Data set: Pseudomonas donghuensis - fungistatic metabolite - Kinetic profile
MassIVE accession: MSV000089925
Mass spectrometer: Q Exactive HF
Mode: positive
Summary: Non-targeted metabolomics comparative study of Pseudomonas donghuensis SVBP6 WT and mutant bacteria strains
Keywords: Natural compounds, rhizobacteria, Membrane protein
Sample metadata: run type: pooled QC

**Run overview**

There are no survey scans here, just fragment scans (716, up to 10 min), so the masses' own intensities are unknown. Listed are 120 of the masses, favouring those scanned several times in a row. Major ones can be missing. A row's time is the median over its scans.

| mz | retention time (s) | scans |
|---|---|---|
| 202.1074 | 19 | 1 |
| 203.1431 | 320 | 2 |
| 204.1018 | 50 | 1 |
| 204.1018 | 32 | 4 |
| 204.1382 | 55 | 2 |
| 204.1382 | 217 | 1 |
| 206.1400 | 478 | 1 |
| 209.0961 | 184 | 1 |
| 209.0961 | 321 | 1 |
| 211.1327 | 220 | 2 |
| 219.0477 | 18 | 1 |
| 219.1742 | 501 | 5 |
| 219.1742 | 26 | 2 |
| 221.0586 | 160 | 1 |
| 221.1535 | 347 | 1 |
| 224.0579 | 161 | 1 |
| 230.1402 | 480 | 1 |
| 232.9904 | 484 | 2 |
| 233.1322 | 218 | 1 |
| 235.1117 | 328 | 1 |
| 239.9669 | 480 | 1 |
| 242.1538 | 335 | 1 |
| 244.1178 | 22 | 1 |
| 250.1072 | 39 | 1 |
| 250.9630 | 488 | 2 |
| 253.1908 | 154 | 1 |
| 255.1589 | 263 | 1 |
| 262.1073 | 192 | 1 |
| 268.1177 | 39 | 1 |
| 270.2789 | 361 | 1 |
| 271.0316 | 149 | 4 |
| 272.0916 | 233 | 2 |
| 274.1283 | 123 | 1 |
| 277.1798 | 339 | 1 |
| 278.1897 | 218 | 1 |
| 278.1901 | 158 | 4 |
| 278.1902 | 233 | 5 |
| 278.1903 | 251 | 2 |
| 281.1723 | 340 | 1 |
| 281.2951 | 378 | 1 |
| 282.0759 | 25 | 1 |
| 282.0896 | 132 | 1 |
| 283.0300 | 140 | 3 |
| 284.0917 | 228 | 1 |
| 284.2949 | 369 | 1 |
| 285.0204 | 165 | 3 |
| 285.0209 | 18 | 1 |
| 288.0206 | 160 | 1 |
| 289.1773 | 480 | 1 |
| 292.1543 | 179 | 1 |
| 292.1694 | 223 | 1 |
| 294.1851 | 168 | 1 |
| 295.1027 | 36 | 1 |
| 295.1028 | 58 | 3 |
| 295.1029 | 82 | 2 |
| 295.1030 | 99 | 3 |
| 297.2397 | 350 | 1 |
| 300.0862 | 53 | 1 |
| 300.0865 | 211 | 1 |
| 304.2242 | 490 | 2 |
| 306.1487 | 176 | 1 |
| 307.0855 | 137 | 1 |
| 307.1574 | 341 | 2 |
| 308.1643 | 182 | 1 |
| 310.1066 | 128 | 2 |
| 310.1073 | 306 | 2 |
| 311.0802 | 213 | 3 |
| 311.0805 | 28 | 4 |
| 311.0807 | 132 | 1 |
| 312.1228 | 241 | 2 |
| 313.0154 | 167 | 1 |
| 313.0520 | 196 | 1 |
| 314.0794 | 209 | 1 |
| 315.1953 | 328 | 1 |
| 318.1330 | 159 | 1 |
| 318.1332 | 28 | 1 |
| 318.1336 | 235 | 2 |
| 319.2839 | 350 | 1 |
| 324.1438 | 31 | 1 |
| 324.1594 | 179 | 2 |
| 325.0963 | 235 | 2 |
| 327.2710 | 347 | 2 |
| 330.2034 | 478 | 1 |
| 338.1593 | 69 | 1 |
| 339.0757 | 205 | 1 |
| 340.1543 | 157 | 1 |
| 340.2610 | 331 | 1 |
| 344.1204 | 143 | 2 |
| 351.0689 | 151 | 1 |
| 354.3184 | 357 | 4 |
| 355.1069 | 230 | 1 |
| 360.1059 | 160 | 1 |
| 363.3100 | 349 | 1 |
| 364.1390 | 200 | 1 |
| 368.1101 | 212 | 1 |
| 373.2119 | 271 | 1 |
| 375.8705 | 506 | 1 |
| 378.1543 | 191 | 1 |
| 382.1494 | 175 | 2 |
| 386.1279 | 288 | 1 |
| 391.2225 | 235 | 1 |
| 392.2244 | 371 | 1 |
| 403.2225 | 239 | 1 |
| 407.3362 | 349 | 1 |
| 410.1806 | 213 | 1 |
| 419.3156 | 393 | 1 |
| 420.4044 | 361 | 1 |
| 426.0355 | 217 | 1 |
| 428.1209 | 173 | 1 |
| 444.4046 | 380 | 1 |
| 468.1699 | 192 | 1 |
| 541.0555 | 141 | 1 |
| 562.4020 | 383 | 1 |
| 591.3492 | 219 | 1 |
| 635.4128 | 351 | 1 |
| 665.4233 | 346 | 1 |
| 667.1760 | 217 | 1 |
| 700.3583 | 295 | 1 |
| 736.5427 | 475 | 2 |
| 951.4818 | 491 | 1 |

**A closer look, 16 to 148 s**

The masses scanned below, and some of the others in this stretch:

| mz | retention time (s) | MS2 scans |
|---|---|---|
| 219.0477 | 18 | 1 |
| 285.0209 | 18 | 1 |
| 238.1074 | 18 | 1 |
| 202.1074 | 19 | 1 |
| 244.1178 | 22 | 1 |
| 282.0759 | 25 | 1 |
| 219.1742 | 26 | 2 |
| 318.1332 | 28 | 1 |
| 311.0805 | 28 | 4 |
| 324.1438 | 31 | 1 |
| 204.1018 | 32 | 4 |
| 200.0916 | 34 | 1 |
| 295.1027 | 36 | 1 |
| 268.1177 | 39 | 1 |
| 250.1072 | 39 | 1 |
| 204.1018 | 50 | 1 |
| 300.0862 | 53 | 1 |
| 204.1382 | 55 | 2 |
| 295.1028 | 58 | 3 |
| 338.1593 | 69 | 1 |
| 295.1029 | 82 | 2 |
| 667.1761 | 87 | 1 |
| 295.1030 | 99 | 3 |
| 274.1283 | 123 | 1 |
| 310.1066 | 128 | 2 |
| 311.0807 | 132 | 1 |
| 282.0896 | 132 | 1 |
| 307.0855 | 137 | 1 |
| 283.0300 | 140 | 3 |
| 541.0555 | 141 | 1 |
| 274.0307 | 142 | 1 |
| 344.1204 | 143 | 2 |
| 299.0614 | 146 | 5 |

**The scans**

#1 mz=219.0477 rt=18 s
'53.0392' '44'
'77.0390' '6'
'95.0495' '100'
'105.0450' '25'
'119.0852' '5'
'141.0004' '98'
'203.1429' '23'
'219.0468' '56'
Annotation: Losses from the precursor: C6H6 to 141.0004. Peaks explained: 141.0004 C6H5O2S+, 95.0495 C6H7O+, 77.0390 C6H5+, 53.0392 C4H5+. [M+H]+ of C12H10O2S, probably Diphenylsulfone, O=S(=O)(c1ccccc1)c1ccccc1. (p = 0.88). Class: Benzene and substituted derivatives.
Candidates for C12H10O2S [M+H]+, with the chance of each: 88% Diphenylsulfone, O=S(=O)(c1ccccc1)c1ccccc1; 12% not listed

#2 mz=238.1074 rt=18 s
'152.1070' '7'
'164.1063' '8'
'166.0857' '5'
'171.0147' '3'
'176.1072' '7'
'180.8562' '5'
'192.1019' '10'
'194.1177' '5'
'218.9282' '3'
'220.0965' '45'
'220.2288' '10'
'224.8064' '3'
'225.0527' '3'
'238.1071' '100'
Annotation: Losses from the precursor: H2O to 220.0965, CH2O2 to 192.1019, C2H2O3 to 164.1063, C3H2O3 to 152.1070. Fragments: 220.0965 C12H14NO3+, 192.1019 C11H14NO2+, 164.1063 C10H14NO+, 152.1070 C9H14NO+. Likely formula C12H15NO4 ([M+H]+, ion C12H16NO4+). (p = 0.71)

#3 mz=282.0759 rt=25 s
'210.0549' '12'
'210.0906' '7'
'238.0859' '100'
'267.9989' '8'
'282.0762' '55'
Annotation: Losses from the precursor: CO2 to 238.0859. Likely formula C16H11NO4 ([M+H]+, ion C16H12NO4+). (p = 0.80)

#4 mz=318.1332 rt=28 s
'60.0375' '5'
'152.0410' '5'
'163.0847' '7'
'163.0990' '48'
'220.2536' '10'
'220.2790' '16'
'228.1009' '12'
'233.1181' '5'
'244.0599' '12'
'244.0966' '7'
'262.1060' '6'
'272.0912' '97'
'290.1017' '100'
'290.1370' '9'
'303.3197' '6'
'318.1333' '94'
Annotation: Losses from the precursor: C2H4 to 290.1017, C2H6O to 272.0912. Assigned product ions: 290.1017 C15H16NO5+, 272.0912 C15H14NO4+. Likely formula C17H19NO5 ([M+H]+, ion C17H20NO5+). (p = 0.83)

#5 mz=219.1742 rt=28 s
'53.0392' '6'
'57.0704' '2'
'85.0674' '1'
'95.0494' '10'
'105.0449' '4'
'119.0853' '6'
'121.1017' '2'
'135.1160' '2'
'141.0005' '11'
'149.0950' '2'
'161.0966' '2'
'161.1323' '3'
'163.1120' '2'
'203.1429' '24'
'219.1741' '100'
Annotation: Assigned ions: 203.1429 C14H19O+, 95.0494 C6H7O+. Likely formula C15H22O ([M+H]+, ion C15H23O+). (p = 0.86)

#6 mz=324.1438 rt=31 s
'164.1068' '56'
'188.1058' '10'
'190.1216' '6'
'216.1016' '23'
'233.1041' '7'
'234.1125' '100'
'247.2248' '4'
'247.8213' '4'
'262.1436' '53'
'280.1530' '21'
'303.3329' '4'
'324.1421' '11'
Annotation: Fragment formulas: 262.1436 C15H20NO3+, 234.1125 C13H16NO3+, 216.1016 C13H14NO2+, 164.1068 C10H14NO+. Tentative composition C16H22NO6+. (p = 0.63)

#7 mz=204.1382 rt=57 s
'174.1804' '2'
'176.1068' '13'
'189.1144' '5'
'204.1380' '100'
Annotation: Losses from the precursor: C2H4 to 176.1068. Likely formula C13H17NO ([M+H]+, ion C13H18NO+). (p = 0.89).
Candidates for C13H17NO [M+H]+, with the chance of each: 26% COc1cc2c3c(c1)CCCN3CCC2; 4% COc1ccc2c3c1CCCN3CCC2; 70% not listed

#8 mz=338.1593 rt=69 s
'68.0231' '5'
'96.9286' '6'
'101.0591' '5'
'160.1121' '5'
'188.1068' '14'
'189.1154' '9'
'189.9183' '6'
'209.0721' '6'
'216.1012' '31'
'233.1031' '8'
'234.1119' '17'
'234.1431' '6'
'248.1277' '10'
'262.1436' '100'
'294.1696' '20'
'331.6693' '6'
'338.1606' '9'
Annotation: Losses from the precursor: CO2 to 294.1696. Fragments: 294.1696 C16H24NO4+, 262.1436 C15H20NO3+, 216.1012 C13H14NO2+. Tentative composition C17H24NO6+. (p = 0.85)

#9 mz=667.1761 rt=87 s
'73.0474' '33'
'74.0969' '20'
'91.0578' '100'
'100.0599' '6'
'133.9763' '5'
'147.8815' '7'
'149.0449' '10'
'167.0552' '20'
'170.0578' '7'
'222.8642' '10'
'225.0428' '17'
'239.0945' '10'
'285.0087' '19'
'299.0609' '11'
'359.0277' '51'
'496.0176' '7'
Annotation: Likely siloxane background ion. (p = 0.95)

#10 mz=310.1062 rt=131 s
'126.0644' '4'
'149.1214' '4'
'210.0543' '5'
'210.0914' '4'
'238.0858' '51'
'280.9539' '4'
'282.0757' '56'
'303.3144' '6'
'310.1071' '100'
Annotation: Losses from the precursor: C2H4 to 282.0757. Fragment formulas: 282.0757 C16H12NO4+, 238.0858 C15H12NO2+. Tentative composition C18H16NO4+. (p = 0.58)

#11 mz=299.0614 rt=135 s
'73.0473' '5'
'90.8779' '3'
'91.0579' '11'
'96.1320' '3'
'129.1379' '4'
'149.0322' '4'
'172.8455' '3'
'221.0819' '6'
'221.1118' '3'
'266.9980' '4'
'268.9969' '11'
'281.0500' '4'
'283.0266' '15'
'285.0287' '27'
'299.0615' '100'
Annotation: Likely metal adduct ion. (p = 0.52)

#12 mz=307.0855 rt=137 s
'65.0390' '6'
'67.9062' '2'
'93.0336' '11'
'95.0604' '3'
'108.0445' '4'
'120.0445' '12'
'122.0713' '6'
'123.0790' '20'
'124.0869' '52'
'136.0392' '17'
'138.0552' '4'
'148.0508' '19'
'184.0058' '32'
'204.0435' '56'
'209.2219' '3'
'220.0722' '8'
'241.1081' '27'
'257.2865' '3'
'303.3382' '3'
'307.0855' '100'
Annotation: Tentatively Cc1cc(C)nc(NS(=O)(=O)c2ccc(NC=O)cc2)n1 or a related isomer (C13H14N4O3S, [M+H]+). (p = 0.53). Class: Benzene and substituted derivatives.
Candidates for C13H14N4O3S [M+H]+, with the chance of each: 43% Cc1cc(C)nc(NS(=O)(=O)c2ccc(NC=O)cc2)n1; 57% not listed

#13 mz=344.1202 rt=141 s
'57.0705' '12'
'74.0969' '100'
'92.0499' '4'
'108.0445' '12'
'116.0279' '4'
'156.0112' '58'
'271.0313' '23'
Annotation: Low-mass fragments fit 108.0445 C6H6NO+, 74.0969 C4H12N+. No formula scored well. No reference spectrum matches.

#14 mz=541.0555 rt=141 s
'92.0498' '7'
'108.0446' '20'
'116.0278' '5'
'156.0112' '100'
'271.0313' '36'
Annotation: Low-mass fragments fit 108.0446 C6H6NO+, 92.0498 C6H6N+. No formula scored well. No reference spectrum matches.

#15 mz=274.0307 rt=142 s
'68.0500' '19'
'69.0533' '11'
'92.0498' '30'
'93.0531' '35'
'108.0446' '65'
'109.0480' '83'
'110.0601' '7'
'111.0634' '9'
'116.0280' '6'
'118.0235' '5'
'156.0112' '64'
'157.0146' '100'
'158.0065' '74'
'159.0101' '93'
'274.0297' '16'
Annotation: Low-mass fragments fit 108.0446 C6H6NO+, 92.0498 C6H6N+, 68.0500 C4H6N+. Tentative formulas, best first: C9H12N3O3S2+, score 0.17. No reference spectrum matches.

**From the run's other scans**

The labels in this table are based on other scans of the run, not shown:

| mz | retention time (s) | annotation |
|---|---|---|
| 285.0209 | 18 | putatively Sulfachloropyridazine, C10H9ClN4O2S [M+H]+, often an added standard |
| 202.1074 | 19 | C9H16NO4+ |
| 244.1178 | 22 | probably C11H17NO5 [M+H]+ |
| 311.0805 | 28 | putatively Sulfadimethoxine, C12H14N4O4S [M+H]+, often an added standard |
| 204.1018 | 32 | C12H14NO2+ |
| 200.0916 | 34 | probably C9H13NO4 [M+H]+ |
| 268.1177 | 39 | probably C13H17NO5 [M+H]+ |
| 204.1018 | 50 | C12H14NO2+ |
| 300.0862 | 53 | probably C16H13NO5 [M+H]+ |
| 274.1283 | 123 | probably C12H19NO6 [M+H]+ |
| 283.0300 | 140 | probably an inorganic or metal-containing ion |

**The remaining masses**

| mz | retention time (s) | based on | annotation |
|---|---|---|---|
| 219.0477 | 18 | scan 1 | likely Diphenylsulfone, C12H10O2S [M+H]+, usually a lab contaminant |
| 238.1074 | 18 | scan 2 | probably C12H15NO4 [M+H]+ |
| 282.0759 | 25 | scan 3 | probably C16H11NO4 [M+H]+ |
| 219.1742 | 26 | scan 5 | probably C15H22O [M+H]+ |
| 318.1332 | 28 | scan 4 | probably C17H19NO5 [M+H]+ |
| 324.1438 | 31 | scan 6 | tentatively C16H22NO6+ |
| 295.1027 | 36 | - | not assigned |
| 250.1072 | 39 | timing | probably [M+H-H2O]+ of the molecule that gives 268.1177 (C13H17NO5) |
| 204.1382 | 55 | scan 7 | probably C13H17NO [M+H]+ |
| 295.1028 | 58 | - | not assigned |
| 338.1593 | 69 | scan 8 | tentatively C17H24NO6+ |
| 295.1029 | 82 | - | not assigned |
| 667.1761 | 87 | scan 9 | probably a siloxane background ion |
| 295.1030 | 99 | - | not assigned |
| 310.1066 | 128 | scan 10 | tentatively C18H16NO4+ |
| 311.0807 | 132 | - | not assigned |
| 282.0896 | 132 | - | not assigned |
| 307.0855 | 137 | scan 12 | tentatively Cc1cc(C)nc(NS(=O)(=O)c2ccc(NC=O)cc2)n1 or an isomer, C13H14N4O3S [M+H]+ |
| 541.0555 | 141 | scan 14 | not assigned |
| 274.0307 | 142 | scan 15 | not assigned |
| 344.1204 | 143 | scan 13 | not assigned |
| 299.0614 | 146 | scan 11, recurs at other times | probably a metal adduct ion (perhaps background, or a peak's tail) |

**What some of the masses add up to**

- At 39 s, 2 masses probably come from one molecule, C13H17NO5: 268.1177 [M+H]+ and 250.1072 [M+H-H2O]+.